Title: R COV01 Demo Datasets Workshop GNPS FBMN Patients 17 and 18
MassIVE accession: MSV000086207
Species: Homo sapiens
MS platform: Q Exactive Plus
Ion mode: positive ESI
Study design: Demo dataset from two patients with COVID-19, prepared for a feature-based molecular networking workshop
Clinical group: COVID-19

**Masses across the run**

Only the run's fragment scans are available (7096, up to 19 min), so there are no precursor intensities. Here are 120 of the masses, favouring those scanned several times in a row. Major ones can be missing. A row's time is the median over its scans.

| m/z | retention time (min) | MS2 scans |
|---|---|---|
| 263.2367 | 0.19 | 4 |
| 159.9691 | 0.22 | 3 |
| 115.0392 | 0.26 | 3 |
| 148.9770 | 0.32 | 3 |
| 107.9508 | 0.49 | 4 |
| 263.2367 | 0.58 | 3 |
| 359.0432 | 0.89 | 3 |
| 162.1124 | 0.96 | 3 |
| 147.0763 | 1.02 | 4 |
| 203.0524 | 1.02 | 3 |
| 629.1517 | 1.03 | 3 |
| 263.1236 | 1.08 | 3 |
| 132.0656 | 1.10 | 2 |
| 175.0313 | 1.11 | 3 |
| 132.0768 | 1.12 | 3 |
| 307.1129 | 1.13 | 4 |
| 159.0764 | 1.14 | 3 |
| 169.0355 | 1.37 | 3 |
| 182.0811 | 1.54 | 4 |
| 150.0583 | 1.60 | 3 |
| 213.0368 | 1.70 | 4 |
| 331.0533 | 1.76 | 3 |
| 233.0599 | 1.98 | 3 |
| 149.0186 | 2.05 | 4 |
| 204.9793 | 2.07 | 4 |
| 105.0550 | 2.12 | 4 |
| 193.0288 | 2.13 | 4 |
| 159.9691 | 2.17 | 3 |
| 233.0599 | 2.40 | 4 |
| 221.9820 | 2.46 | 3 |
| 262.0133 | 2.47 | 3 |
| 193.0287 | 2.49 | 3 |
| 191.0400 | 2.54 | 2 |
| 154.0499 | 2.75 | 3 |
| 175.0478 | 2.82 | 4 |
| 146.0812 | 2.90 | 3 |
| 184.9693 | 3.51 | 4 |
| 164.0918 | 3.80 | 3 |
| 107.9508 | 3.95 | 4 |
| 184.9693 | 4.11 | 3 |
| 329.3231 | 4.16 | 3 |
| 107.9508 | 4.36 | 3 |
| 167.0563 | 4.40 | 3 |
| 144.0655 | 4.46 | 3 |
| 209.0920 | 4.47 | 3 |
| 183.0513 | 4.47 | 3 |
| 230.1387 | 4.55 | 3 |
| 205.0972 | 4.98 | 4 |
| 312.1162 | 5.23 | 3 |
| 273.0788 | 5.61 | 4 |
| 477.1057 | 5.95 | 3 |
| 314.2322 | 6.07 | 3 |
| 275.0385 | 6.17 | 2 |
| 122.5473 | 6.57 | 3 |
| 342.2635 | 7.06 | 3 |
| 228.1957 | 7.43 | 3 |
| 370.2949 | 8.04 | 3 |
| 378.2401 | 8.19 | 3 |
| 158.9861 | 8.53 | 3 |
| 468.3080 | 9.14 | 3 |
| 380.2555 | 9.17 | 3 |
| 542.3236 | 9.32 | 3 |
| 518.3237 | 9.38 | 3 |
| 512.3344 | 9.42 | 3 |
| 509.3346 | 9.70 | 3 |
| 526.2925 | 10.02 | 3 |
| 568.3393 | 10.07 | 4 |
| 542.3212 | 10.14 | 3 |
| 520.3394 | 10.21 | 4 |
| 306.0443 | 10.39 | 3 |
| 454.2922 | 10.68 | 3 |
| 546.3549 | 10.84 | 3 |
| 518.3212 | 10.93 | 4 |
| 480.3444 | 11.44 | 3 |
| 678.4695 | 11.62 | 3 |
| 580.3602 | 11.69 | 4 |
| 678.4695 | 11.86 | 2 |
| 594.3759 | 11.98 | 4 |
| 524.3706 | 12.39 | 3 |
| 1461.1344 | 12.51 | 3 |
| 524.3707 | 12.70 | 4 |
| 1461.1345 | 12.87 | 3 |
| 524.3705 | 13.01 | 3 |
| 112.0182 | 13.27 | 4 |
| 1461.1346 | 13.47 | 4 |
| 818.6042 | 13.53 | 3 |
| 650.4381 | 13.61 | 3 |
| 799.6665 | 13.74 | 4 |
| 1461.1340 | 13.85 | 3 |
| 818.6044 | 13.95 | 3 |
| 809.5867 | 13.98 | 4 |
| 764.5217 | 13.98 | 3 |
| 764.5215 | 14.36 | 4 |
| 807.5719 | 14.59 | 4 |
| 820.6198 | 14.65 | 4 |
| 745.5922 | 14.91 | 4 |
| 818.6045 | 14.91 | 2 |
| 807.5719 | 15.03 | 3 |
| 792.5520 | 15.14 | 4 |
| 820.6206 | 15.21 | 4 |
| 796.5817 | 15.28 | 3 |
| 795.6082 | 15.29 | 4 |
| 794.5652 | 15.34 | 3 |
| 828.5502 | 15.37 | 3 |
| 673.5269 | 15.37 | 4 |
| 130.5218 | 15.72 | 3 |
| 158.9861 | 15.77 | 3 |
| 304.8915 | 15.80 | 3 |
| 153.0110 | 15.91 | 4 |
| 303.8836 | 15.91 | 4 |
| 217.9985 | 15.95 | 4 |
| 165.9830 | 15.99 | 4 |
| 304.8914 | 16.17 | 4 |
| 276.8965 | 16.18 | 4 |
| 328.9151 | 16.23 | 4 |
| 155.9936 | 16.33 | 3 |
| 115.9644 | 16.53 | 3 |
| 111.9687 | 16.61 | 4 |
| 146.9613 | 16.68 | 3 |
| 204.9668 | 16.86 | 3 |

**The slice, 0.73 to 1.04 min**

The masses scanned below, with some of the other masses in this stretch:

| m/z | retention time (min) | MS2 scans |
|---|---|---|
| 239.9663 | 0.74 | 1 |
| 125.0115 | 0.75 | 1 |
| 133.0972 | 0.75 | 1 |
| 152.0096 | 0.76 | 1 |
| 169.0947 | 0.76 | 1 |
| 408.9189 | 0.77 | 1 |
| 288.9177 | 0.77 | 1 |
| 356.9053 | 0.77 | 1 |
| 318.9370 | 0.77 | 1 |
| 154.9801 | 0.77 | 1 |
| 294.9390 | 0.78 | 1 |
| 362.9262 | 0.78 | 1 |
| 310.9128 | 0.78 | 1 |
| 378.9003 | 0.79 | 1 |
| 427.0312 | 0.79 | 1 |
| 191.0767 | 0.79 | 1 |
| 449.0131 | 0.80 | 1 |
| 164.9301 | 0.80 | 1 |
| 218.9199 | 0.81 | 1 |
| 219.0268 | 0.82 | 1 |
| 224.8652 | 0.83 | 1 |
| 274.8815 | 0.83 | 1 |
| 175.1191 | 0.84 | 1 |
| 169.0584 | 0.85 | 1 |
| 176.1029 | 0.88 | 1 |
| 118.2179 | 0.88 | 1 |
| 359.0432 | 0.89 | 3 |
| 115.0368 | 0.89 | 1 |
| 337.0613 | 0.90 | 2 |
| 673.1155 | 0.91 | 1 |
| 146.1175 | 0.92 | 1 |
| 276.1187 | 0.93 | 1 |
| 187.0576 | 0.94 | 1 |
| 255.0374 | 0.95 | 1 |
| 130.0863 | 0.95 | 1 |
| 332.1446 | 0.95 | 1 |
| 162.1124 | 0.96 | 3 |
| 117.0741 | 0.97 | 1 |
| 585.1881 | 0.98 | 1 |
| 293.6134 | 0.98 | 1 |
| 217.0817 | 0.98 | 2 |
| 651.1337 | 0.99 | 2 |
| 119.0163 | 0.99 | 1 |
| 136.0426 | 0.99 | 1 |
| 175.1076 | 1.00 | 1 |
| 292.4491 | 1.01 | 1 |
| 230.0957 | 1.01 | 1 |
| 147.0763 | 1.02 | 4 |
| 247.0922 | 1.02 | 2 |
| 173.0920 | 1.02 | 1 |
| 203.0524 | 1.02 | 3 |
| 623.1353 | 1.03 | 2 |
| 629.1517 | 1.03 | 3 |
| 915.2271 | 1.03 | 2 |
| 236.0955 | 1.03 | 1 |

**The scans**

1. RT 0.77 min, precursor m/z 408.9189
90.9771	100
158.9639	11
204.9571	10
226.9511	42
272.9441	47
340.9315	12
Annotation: Likely inorganic or metal-containing ion.

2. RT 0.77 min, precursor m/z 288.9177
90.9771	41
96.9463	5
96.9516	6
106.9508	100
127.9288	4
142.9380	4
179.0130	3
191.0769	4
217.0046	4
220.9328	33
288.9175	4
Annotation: Likely inorganic or metal-containing ion.

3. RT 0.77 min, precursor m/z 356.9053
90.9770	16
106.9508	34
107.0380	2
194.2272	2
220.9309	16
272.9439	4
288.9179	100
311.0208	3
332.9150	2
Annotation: Likely inorganic or metal-containing ion.

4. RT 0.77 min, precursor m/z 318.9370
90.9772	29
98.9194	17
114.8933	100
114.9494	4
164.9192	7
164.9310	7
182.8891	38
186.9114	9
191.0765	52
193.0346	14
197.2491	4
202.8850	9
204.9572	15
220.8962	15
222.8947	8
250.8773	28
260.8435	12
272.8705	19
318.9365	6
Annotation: Likely inorganic or metal-containing ion.

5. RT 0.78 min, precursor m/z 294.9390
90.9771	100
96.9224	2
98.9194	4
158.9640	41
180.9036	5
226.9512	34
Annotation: Likely salt cluster ion.

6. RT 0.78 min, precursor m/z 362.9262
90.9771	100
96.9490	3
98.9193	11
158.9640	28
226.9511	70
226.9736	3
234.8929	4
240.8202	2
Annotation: Likely salt cluster ion.

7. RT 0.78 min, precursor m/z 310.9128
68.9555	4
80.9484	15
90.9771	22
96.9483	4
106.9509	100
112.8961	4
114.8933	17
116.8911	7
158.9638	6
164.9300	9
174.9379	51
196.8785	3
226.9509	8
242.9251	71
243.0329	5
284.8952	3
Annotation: Likely inorganic or metal-containing ion.

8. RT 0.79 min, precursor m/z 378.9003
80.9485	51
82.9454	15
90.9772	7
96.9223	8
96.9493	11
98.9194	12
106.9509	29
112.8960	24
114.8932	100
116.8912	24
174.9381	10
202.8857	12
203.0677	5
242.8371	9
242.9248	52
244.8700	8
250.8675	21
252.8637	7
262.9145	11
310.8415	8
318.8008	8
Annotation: Likely inorganic or metal-containing ion.

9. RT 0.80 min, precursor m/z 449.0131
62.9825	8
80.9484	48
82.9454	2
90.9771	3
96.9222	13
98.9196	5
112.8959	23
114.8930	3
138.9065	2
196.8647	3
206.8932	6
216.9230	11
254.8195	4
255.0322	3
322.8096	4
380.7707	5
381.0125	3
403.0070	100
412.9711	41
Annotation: Likely inorganic or metal-containing ion.

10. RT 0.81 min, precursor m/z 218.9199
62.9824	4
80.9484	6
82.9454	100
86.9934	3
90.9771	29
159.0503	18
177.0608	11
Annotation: Best ion formula, uncertain: C3HCl2F3NaO2+.
Fragment ions:
82.9454: CHCl2+
Chance of each structure for C3HCl2F3O2 [M+Na]+:
dichloromethyl 2,2,2-trifluoroacetate, O=C(OC(Cl)Cl)C(F)(F)F, p=0.36
none of these, p=0.64

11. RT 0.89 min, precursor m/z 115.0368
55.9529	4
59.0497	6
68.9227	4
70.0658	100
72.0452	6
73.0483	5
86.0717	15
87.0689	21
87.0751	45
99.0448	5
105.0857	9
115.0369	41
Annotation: Fragments with one fitting formula: 59.0497 C3H7O+.

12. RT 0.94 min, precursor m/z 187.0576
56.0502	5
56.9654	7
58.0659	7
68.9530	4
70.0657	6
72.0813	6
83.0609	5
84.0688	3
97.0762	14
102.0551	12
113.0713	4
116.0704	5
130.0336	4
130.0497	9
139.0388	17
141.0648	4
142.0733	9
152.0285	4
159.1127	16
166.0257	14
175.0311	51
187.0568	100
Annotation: Fragments with one fitting formula: 113.0713 C5H9N2O+, 83.0609 C4H7N2+.

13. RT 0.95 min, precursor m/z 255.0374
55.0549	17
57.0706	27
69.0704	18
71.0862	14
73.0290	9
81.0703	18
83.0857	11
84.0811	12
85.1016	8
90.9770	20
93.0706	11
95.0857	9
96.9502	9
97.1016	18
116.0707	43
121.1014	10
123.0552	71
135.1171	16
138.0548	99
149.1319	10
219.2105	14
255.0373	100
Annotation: Ion C8H12KN2O5+, likely [M+K]+ of C8H12N2O5; structure open. Class: Carboxylic acids and derivatives. Another ion of the same compound would help confirm this.
Fragment ions:
55.0549: C4H7+
57.0706: C4H9+
69.0704: C5H9+
71.0862: C5H11+
73.0290: C3H5O2+
81.0703: C6H9+
83.0857: C6H11+
84.0811: C5H10N+
93.0706: C7H9+
95.0857: C7H11+
116.0707: C5H10NO2+
123.0552: C6H7N2O+
138.0548: C7H8NO2+
255.0373: precursor

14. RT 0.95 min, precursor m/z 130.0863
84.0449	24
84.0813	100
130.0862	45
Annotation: Tentatively Pipecolic acid, O=C(O)C1CCCCN1 (C6H11NO2, [M+H]+). Class: Carboxylic acids and derivatives.
Fragment ions:
84.0449: C4H6NO+ (loss of C2H6O)
84.0813: C5H10N+ (loss of CH2O2)
130.0862: precursor
Chance of each structure for C6H11NO2 [M+H]+:
Pipecolic acid, O=C(O)C1CCCCN1, p=0.56
none of these, p=0.44

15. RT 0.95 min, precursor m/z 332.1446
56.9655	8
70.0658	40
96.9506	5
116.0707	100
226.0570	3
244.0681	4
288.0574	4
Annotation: Ion C13H22N3O7+, likely [M+H]+ of C13H21N3O7; structure open.
Fragment ions:
70.0658: C4H8N+
116.0707: C5H10NO2+

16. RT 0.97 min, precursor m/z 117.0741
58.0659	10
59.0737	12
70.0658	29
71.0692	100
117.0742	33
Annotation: Mass differences fit CH2O2 to 71.0692.

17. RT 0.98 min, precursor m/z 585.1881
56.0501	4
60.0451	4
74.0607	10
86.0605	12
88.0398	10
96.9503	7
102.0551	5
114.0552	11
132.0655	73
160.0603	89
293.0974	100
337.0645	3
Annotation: Composition C20H33N4O16+; not identified further. Class: Carboxylic acids and derivatives.
Fragment ions:
56.0501: C3H6N+
74.0607: C3H8NO+
86.0605: C4H8NO+
88.0398: C3H6NO2+
102.0551: C4H8NO2+
114.0552: C5H8NO2+
132.0655: C5H10NO3+
160.0603: C6H10NO4+

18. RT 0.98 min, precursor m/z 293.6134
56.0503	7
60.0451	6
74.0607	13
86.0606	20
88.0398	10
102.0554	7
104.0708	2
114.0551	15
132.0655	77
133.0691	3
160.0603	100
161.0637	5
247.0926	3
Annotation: Fragments with one fitting formula: 88.0398 C3H6NO2+, 86.0606 C4H8NO+, 74.0607 C3H8NO+.

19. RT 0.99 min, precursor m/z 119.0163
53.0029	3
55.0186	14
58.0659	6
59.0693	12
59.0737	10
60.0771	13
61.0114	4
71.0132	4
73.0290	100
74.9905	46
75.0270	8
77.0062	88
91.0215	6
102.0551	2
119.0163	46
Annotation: Mass differences fit C2H2O to 77.0062. Fragments with one fitting formula: 73.0290 C3H5O2+. Tentative formulas, best first: C4H7O2S+ 0.42.

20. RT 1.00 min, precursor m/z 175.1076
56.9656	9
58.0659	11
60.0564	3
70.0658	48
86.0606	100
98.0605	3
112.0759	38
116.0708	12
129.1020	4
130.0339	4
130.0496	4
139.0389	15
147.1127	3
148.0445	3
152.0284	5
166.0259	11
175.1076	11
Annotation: Ion C7H15N2O3+, likely [M+H]+ of C7H14N2O3; structure open.
Fragment ions:
58.0659: C3H8N+
70.0658: C4H8N+
86.0606: C4H8NO+ (loss of C3H7NO2)
112.0759: C6H10NO+ (loss of CH5NO2)
116.0708: C5H10NO2+ (loss of C2H5NO)
129.1020: C6H13N2O+ (loss of CH2O2)
175.1076: precursor

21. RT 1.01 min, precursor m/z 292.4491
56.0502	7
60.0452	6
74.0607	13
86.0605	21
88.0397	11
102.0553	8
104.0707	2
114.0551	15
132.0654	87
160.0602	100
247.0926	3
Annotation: Fragments with one fitting formula: 88.0397 C3H6NO2+, 86.0605 C4H8NO+, 74.0607 C3H8NO+.

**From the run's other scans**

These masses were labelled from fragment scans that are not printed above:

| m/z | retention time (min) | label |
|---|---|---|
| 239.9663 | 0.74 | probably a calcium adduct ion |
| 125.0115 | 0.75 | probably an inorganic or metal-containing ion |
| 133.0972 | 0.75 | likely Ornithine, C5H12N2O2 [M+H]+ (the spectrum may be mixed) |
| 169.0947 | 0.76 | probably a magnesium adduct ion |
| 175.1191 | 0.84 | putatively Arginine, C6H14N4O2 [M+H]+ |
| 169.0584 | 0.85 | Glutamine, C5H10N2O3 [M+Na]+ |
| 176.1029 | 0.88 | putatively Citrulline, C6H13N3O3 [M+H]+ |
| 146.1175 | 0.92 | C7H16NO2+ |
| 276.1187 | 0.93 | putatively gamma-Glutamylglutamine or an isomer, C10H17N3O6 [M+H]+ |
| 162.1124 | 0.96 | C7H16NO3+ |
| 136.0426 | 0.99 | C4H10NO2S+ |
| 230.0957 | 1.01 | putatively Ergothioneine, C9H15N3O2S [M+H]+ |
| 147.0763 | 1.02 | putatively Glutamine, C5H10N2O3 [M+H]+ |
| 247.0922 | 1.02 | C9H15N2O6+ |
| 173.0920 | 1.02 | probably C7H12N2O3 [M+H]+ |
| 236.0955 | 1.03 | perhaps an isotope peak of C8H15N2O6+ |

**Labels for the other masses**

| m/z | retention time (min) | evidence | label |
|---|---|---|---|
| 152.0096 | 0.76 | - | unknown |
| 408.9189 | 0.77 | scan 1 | probably an inorganic or metal-containing ion |
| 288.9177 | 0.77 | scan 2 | probably an inorganic or metal-containing ion |
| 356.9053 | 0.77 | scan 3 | probably an inorganic or metal-containing ion |
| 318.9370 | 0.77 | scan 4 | probably an inorganic or metal-containing ion |
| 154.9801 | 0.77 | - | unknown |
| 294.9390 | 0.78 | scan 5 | probably a salt cluster ion |
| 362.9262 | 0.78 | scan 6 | probably a salt cluster ion |
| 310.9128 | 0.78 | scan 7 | probably an inorganic or metal-containing ion |
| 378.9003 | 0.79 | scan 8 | probably an inorganic or metal-containing ion |
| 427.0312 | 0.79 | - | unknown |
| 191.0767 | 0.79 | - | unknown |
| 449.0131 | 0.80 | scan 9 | probably an inorganic or metal-containing ion |
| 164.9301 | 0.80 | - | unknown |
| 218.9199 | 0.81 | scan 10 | tentatively C3HCl2F3NaO2+ |
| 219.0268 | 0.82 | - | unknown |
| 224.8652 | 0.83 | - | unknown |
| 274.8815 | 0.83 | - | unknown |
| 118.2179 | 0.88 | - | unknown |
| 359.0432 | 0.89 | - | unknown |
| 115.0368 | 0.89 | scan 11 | unknown |
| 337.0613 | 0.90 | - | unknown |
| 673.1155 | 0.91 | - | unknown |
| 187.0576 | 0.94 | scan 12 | unknown |
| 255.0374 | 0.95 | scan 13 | probably C8H12N2O5 [M+K]+ |
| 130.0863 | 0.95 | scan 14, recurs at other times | tentatively Pipecolic acid, C6H11NO2 [M+H]+ (perhaps background, or a peak's tail) |
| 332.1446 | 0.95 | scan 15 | probably C13H21N3O7 [M+H]+ |
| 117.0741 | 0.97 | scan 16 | unknown |
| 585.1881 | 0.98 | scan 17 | C20H33N4O16+ |
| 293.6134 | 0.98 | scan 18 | unknown |
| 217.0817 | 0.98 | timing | probably [M+H]+ of the molecule that gives 255.0374 (C8H12N2O5) |
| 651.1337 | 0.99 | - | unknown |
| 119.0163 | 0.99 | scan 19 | unknown |
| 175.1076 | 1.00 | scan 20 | probably C7H14N2O3 [M+H]+ |
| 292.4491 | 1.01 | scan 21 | unknown |
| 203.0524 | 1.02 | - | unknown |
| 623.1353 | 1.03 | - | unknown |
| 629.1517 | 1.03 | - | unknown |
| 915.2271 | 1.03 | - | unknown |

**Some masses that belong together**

- At 0.95 min, 2 masses probably come from one molecule, C8H12N2O5: 255.0374 [M+K]+ and 217.0817 [M+H]+.